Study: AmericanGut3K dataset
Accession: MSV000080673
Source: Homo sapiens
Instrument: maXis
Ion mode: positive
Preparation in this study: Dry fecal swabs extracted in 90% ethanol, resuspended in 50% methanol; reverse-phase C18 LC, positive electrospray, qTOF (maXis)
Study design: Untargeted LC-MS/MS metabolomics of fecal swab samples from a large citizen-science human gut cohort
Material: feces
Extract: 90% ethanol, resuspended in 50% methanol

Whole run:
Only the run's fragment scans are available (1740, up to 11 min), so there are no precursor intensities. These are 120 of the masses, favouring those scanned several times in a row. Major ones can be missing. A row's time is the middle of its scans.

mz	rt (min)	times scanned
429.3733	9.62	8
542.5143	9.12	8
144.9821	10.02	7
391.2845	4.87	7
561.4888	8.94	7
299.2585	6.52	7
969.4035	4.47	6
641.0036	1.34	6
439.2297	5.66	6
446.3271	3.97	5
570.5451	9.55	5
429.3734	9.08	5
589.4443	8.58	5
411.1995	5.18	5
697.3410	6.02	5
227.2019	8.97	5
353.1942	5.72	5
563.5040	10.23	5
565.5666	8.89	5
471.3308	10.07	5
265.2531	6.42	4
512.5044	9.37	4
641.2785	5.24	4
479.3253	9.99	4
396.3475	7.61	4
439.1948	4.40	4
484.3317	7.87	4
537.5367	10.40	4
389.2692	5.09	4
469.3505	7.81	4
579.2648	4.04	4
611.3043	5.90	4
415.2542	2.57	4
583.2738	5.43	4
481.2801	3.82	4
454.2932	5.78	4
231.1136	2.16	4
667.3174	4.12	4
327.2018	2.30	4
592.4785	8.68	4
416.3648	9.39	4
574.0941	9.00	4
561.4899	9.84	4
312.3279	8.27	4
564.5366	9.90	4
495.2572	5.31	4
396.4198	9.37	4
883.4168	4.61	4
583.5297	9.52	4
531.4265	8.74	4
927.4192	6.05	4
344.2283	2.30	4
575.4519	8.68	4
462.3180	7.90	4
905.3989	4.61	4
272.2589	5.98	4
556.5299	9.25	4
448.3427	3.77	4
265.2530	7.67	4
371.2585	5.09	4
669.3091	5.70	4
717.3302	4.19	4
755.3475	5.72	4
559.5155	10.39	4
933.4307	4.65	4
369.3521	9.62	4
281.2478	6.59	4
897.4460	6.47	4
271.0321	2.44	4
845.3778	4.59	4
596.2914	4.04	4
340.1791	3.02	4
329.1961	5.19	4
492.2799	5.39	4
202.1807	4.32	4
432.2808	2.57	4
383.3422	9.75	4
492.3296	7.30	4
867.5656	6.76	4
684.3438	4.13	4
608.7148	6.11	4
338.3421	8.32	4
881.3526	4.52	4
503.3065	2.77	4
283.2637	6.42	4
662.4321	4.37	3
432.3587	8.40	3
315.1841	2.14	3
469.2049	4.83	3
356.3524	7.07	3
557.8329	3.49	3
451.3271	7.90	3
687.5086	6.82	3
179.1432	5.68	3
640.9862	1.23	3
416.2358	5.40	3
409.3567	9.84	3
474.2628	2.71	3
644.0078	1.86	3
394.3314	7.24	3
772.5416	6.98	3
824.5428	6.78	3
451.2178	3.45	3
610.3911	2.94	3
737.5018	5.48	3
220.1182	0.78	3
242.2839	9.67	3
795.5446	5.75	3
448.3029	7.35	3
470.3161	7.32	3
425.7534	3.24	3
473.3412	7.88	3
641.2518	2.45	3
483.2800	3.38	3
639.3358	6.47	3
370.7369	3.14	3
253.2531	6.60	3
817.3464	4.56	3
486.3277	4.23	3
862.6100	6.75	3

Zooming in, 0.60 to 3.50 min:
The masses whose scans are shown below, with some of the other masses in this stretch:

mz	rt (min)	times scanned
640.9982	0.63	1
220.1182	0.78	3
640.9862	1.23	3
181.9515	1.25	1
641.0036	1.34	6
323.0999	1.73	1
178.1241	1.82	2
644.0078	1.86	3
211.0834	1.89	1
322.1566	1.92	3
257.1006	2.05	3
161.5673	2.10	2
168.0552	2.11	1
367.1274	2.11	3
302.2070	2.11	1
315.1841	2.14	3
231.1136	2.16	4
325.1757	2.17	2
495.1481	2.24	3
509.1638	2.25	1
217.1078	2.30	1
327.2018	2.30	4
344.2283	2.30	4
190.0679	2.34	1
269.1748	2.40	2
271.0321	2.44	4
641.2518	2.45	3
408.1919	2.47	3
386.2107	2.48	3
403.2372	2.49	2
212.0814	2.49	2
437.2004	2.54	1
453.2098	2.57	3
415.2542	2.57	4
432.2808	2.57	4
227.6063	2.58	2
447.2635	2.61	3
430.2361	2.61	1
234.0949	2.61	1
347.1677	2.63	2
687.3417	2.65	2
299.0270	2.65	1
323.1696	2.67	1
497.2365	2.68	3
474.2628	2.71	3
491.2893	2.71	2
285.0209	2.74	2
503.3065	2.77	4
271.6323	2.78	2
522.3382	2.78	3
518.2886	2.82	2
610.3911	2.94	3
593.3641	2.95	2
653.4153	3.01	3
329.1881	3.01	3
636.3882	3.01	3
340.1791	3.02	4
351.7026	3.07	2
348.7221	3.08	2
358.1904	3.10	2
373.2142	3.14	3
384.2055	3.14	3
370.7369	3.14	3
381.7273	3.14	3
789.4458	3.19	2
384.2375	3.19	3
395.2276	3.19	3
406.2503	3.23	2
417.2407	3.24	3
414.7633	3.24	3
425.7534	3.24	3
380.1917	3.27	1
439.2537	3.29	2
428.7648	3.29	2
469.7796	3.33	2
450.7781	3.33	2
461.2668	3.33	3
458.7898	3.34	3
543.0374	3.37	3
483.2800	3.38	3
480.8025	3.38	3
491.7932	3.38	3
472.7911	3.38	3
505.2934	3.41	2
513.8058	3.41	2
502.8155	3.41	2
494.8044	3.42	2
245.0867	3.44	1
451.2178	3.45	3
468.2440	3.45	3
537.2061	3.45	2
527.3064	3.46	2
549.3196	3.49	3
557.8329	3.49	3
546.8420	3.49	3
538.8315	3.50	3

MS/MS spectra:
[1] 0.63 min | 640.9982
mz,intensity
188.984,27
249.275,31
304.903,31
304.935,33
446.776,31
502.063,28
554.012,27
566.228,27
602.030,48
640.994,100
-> Likely inorganic or metal-containing ion. Confidence 0.65.

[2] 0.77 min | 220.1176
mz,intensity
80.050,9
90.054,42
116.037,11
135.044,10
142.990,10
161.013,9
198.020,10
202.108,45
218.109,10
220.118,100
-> [M+H]+ of C9H17NO5; a weak lead is pantothenic acid, CC(C)(CO)C(O)C(=O)NCCC(=O)O or something close to it.

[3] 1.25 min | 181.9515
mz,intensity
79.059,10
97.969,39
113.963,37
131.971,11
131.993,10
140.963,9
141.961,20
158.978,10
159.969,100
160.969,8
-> Likely inorganic or metal-containing ion. Confidence 0.80.

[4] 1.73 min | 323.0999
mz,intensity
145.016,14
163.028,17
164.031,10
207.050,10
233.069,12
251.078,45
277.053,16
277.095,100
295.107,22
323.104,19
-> [M+H]+ of C11H19N2O7P; best candidate, uncertain: CC(C)(C)c1onc(OCP(=O)(O)O)c1CC(N)C(=O)O. A better scan would help confirm this. Confidence 0.60.
Peak assignments: m/z 323.104 precursor | m/z 295.107 C10H20N2O6P+ loss of CO | m/z 277.095 C10H18N2O5P+ loss of CH2O2 | m/z 233.069 C8H14N2O4P+ loss of C3H6O3
Structure candidates for C11H19N2O7P [M+H]+, most likely first: CC(C)(C)c1onc(OCP(=O)(O)O)c1CC(N)C(=O)O (60%) | something else (40%)

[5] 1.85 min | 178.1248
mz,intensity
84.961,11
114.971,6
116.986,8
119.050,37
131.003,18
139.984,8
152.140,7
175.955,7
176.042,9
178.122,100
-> Precursor loses C3H9N to 119.050.

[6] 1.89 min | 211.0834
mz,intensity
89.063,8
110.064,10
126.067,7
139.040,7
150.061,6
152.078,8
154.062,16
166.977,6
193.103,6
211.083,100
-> Composition C8H11N4O3+; not identified further. A better scan would help confirm this.

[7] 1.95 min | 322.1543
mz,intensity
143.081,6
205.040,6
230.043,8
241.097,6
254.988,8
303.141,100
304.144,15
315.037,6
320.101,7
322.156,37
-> Tentative composition C19H20N3O2+. A better scan would help confirm this.

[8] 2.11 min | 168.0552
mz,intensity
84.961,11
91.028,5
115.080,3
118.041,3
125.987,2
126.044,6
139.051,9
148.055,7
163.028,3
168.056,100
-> Precursor loses C2H2O to 126.044.

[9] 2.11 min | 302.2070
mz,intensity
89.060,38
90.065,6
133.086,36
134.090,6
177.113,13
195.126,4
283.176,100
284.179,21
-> Probably not a sample metabolite as such: magnesium adduct ion, MgC16H31O2Na+. Confidence 0.53.

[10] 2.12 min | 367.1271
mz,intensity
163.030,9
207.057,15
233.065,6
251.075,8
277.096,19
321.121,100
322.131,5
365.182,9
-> Formula candidates: C18H18F3N2O3+ 0.48. Precursor loses CH2O2 to 321.121.

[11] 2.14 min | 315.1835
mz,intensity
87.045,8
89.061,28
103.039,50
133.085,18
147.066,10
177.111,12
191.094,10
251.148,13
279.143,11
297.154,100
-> Probably not a sample metabolite as such: magnesium adduct ion, MgC15H31O3S+. Confidence 0.50.

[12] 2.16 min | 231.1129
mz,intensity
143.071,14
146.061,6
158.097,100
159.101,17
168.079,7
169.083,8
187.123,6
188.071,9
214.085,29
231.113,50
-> Likely Tetrahydroharman-3-carboxylic acid, CC1NC(C(=O)O)Cc2c1[nH]c1ccccc21 (C13H14N2O2, [M+H]+). A better scan would help confirm this. Confidence 0.80.
Peak assignments: m/z 231.113 precursor | m/z 188.071 C11H10NO2+ loss of C2H5N | m/z 187.123 C12H15N2+ loss of CO2 | m/z 158.097 C11H12N+ loss of C2H3NO2 | m/z 146.061 C9H8NO+ loss of C4H7NO
Structure candidates for C13H14N2O2 [M+H]+, most likely first: Tetrahydroharman-3-carboxylic acid, CC1NC(C(=O)O)Cc2c1[nH]c1ccccc21 (80%) | something else (20%)

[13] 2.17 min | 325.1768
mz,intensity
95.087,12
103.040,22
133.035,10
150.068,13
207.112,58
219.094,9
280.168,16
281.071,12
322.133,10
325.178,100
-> Tentative composition C16H25N2O5+. A better scan would help confirm this.

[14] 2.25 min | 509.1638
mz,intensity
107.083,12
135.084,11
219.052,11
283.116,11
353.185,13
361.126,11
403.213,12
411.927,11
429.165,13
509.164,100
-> Tentative composition C22H30NaO12+. A better scan would help confirm this.

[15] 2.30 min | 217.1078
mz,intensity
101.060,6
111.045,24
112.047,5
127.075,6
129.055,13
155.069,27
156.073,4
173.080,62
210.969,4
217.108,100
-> By mass alone: 129.055 C6H9O3+, 111.045 C6H7O2+, 101.060 C5H9O2+.

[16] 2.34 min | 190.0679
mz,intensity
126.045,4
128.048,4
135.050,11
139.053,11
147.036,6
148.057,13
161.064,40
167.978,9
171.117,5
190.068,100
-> Precursor loses C2H2O to 148.057.

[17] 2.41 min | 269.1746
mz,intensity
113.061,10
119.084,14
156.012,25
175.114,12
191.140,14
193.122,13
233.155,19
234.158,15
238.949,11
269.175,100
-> Tentative composition C15H25O4+.

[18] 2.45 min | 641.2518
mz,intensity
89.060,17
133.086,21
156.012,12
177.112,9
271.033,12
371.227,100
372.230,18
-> By mass alone: 133.086 C6H13O3+, 89.060 C4H9O2+. Commonly read as 133.086 (polyethylene glycol unit), 89.060 (polyethylene glycol unit), though other structures fit.

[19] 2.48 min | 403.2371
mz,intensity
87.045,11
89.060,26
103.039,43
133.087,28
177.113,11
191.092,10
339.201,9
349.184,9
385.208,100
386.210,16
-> Probably not a sample metabolite as such: magnesium adduct ion, MgC14H36N4O6Na+. Confidence 0.73.

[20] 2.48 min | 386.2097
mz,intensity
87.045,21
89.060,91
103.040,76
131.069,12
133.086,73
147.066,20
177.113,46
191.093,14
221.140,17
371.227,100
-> Probably not a sample metabolite as such: magnesium adduct ion, MgC13H34N2O9+. Confidence 0.74.

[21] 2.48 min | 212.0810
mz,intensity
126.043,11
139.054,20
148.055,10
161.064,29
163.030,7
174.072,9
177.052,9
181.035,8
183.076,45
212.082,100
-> No confident match or formula.

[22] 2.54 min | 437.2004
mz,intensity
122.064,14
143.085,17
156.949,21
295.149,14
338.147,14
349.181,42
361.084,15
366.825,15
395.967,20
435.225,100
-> Tentative composition C18H30N4NaO7+. This ion alone may not settle the call.

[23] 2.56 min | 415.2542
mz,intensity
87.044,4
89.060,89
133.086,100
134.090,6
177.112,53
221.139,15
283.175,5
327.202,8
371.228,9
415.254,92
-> [M+H]+ of Nonaethylene glycol (C18H38O10); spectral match. OCCOCCOCCOCCOCCOCCOCCOCCOCCO.
Peak assignments: m/z 415.254 precursor | m/z 371.228 C16H35O9+ loss of C2H4O | m/z 327.202 C14H31O8+ (*OCCOCCOCCOCCOCCOCCOCCO) | m/z 283.175 C12H27O7+ (*OCCOCCOCCOCCOCCOCCO) | m/z 221.139 C10H21O5+ (*CCOCCOCCOCCOCCO) | m/z 177.112 C8H17O4+ (*CCOCCOCCOCCO) | m/z 133.086 C6H13O3+ (*CCOCCOCCO) | m/z 89.060 C4H9O2+ (*CCOCCO) | m/z 87.044 C4H7O2+

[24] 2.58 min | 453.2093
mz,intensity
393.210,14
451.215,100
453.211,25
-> Comes out with scan 23, and together they fit one molecule, C18H38O10, as [M+H]+ there and [M+K]+ here. The ion is then C18H38KO10+.

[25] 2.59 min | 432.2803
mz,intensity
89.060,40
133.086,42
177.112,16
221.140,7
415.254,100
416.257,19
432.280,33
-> Appears at about the same time as scan 23, and together they fit one molecule, C18H38O10, as [M+H]+ there and [M+NH4]+ here. Likely Nonaethylene glycol, OCCOCCOCCOCCOCCOCCOCCOCCOCCO (C18H38O10, [M+NH4]+). Confidence 0.87.
Peak assignments: m/z 432.280 precursor | m/z 415.254 C18H39O10+ loss of NH3 | m/z 177.112 C8H17O4+ (*CCOCCOCCOCCO) | m/z 133.086 C6H13O3+ (*CCOCCOCCO) | m/z 89.060 C4H9O2+ (*CCOCCO)
Structure candidates for C18H38O10 [M+NH4]+, most likely first: Nonaethylene glycol, OCCOCCOCCOCCOCCOCCOCCOCCOCCO (87%) | something else (13%)

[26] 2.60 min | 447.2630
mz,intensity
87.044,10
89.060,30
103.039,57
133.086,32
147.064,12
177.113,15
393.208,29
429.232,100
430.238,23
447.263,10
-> By mass alone: 133.086 C6H13O3+, 103.039 C4H7O3+, 89.060 C4H9O2+, 87.044 C4H7O2+. Commonly read as 133.086 (polyethylene glycol unit), 89.060 (polyethylene glycol unit), though other structures fit.

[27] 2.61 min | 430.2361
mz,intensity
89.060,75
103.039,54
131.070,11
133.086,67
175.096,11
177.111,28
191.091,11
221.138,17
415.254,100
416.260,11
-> By mass alone: 103.039 C4H7O3+, 89.060 C4H9O2+. Commonly read as 89.060 (polyethylene glycol unit), though other structures fit.

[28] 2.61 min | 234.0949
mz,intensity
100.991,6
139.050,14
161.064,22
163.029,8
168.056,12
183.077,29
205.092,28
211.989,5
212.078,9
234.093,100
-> By mass alone: 139.050 C6H7N2O2+.

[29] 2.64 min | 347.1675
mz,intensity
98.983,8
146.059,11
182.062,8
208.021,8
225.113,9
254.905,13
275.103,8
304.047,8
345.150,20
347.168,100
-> Tentative composition C14H28NaO8+. This ion alone may not settle the call.

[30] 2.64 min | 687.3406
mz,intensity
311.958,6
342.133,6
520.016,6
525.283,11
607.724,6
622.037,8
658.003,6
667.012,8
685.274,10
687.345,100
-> Tentative composition C28H56NaO17+. A better scan would help confirm this.

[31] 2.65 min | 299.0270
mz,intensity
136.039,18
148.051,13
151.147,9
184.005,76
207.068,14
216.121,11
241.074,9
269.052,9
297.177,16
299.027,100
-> Composition C10H11N4O3S2+; not identified further. A better scan would help confirm this.

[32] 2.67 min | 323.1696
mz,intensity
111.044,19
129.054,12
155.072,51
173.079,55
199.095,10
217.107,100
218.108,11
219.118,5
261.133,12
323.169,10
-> Composition C14H27O8+; not identified further. Confidence 0.98.
Peak assignments: m/z 323.169 precursor | m/z 261.133 C12H21O6+ loss of C2H6O2 | m/z 217.107 C10H17O5+ loss of C4H10O3 | m/z 155.072 C8H11O3+ | m/z 129.054 C6H9O3+ loss of C8H18O5 | m/z 111.044 C6H7O2+

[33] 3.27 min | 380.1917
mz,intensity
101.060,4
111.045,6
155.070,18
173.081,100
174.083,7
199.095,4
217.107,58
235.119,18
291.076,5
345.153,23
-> Likely O=C(O)CCCCC(=O)OCCOCCOC(=O)CCCCC(=O)O (C16H26O9, [M+NH4]+). Confidence 0.77. Class: Carboxylic acids and derivatives.
Peak assignments: m/z 235.119 C10H19O6+ (*OCCOCCOC(=O)CCCCC(=O)O) | m/z 217.107 C10H17O5+ (*CCOCCOC(=O)CCCCC(=O)O) | m/z 173.081 C8H13O4+ (*CCOC(=O)CCCCC(=O)O) | m/z 155.070 C8H11O3+ | m/z 111.045 C6H7O2+ | m/z 101.060 C5H9O2+ (*CCCCC(=O)O)
Structure candidates for C16H26O9 [M+NH4]+, most likely first: O=C(O)CCCCC(=O)OCCOCCOC(=O)CCCCC(=O)O (77%) | something else (23%)

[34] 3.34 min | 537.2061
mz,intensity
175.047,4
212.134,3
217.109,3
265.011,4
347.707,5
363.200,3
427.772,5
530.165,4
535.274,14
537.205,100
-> Not annotated.

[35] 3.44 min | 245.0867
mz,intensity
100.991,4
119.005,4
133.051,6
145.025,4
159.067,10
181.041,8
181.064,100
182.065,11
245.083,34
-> Formula candidates: C12H13N4S+ 0.15.

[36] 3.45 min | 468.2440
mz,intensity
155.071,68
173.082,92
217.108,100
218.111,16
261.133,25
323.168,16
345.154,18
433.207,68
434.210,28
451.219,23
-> C20H38NO11+; most likely C20H34O11 as [M+NH4]+. No structure assigned. Confidence 0.95.
Peak assignments: m/z 451.219 C20H35O11+ loss of NH3 | m/z 433.207 C20H33O10+ loss of H2O + NH3 | m/z 261.133 C12H21O6+ | m/z 217.108 C10H17O5+ | m/z 173.082 C8H13O4+ | m/z 155.071 C8H11O3+
Structure candidates for C20H34O11 [M+NH4]+, most likely first: O=C(O)CCCCC(=O)OCCOCCOCCOCCOC(=O)CCCCC(=O)O (7%) | O=C(CCCCC(=O)OCCOCCOC(=O)CCCCC(=O)OCCO)OCCO (in silico) (5%) | something else (88%)

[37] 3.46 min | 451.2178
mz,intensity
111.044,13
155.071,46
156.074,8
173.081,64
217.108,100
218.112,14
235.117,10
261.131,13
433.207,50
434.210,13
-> Comes out with scan 36, and together they fit one molecule, C20H34O11, as [M+NH4]+ there and [M+H]+ here. So this ion is probably C20H35O11+.
Peak assignments: m/z 433.207 C20H33O10+ loss of H2O | m/z 235.117 C10H19O6+ | m/z 217.108 C10H17O5+ | m/z 173.081 C8H13O4+ | m/z 155.071 C8H11O3+ | m/z 111.044 C6H7O2+
Structure candidates for C20H34O11 [M+H]+, most likely first: O=C(O)CCCCC(=O)OCCOCCOC(=O)CCCCC(=O)OCCOCCO (in silico) (8%) | O=C(CCCCC(=O)OCCOCCOC(=O)CCCCC(=O)OCCO)OCCO (in silico) (6%) | something else (86%)

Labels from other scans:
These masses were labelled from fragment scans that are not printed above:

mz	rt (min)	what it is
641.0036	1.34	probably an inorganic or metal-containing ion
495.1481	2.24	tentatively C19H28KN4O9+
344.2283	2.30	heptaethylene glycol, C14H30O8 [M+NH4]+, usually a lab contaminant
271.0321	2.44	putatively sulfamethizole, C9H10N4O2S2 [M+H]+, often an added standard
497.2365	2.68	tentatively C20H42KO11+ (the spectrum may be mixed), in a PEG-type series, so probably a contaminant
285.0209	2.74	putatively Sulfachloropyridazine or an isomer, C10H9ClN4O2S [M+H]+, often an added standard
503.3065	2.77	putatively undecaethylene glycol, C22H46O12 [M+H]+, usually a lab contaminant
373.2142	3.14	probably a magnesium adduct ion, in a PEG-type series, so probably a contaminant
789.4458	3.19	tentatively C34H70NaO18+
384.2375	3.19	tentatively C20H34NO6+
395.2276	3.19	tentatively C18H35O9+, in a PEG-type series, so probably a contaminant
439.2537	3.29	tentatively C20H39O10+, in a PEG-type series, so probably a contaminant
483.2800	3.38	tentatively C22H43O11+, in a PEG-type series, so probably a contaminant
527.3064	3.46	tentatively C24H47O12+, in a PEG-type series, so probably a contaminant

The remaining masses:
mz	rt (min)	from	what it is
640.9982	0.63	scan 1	probably an inorganic or metal-containing ion
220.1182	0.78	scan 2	tentatively pantothenic acid or an isomer, C9H17NO5 [M+H]+
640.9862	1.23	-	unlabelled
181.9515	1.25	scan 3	probably an inorganic or metal-containing ion
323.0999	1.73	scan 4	tentatively CC(C)(C)c1onc(OCP(=O)(O)O)c1CC(N)C(=O)O, C11H19N2O7P [M+H]+
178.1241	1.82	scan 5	unlabelled
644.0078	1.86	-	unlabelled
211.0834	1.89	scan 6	probably C8H11N4O3+
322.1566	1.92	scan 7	tentatively C19H20N3O2+
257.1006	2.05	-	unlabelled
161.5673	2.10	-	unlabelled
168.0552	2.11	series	probably an ethoxylated polymer, one of a series 44.026 Da apart in neutral mass
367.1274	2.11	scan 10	unlabelled
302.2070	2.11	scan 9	probably a magnesium adduct ion
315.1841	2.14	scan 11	probably a magnesium adduct ion
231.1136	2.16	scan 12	likely Tetrahydroharman-3-carboxylic acid, C13H14N2O2 [M+H]+
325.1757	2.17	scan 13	tentatively C16H25N2O5+
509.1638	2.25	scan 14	tentatively C22H30NaO12+
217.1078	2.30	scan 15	unlabelled
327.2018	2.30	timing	probably [M+H]+ of the molecule that gives 344.2283 (heptaethylene glycol), usually a lab contaminant
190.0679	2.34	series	probably an ethoxylated polymer, one of a series 44.026 Da apart in neutral mass
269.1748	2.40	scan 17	tentatively C15H25O4+
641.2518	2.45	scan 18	unlabelled
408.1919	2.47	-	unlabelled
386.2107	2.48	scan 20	probably a magnesium adduct ion
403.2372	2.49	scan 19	probably a magnesium adduct ion
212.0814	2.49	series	probably an ethoxylated polymer, one of a series 44.026 Da apart in neutral mass
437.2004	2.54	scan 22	tentatively C18H30N4NaO7+
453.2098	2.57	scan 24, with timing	probably [M+K]+ of the molecule that gives 415.2542 (putatively Nonaethylene glycol), usually a lab contaminant
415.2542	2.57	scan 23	putatively Nonaethylene glycol, C18H38O10 [M+H]+, usually a lab contaminant
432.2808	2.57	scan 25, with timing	probably [M+NH4]+ of the molecule that gives 415.2542 (putatively Nonaethylene glycol), usually a lab contaminant
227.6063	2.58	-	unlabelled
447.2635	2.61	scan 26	unlabelled
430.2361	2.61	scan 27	unlabelled
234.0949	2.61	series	probably an ethoxylated polymer, one of a series 44.026 Da apart in neutral mass
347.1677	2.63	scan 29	tentatively C14H28NaO8+
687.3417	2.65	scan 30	tentatively C28H56NaO17+
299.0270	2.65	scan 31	probably C10H11N4O3S2+
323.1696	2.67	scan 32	C14H27O8+
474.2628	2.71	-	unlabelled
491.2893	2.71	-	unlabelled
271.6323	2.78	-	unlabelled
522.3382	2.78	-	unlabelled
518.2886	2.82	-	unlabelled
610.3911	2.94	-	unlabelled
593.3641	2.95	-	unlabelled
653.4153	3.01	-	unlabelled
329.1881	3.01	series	probably an ethoxylated polymer, one of a series 44.026 Da apart in neutral mass
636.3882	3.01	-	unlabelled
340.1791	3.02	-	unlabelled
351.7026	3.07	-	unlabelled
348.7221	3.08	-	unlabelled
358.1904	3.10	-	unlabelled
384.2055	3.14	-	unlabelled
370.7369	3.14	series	probably an ethoxylated polymer, one of a series 44.026 Da apart in neutral mass
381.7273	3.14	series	probably an ethoxylated polymer, one of a series 44.026 Da apart in neutral mass
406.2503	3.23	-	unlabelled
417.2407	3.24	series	probably an ethoxylated polymer, one of a series 44.026 Da apart in neutral mass
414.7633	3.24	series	probably an ethoxylated polymer, one of a series 44.026 Da apart in neutral mass
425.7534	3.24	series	probably an ethoxylated polymer, one of a series 44.026 Da apart in neutral mass
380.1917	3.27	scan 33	likely O=C(O)CCCCC(=O)OCCOCCOC(=O)CCCCC(=O)O, C16H26O9 [M+NH4]+, usually a lab contaminant
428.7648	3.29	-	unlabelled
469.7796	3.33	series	probably an ethoxylated polymer, one of a series 44.026 Da apart in neutral mass
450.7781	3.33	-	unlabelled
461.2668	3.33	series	probably an ethoxylated polymer, one of a series 44.026 Da apart in neutral mass
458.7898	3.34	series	probably an ethoxylated polymer, one of a series 44.026 Da apart in neutral mass
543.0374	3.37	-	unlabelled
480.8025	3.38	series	probably an ethoxylated polymer, one of a series 44.026 Da apart in neutral mass
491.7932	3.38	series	probably an ethoxylated polymer, one of a series 44.026 Da apart in neutral mass
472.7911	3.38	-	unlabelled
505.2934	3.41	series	probably an ethoxylated polymer, one of a series 44.026 Da apart in neutral mass
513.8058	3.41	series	probably an ethoxylated polymer, one of a series 44.026 Da apart in neutral mass
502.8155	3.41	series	probably an ethoxylated polymer, one of a series 44.026 Da apart in neutral mass
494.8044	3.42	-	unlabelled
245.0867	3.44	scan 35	unlabelled
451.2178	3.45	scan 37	probably C20H34O11 [M+H]+
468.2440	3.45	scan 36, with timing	probably [M+NH4]+ of the molecule that gives 451.2178 (C20H34O11)
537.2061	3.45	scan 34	unlabelled
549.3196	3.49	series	probably an ethoxylated polymer, one of a series 44.026 Da apart in neutral mass
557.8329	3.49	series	probably an ethoxylated polymer, one of a series 44.026 Da apart in neutral mass
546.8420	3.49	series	probably an ethoxylated polymer, one of a series 44.026 Da apart in neutral mass
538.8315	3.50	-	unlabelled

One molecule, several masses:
- At 2.30 min, 2 masses probably come from one molecule, heptaethylene glycol (C14H30O8), usually a lab contaminant: 344.2283 [M+NH4]+ and 327.2018 [M+H]+.
- At 2.57 min, 3 masses probably come from one molecule, putatively Nonaethylene glycol (C18H38O10), usually a lab contaminant: 415.2542 [M+H]+, 432.2808 [M+NH4]+ and 453.2098 [M+K]+.
- At 3.45 min, 2 masses probably come from one molecule, C20H34O11: 451.2178 [M+H]+ and 468.2440 [M+NH4]+.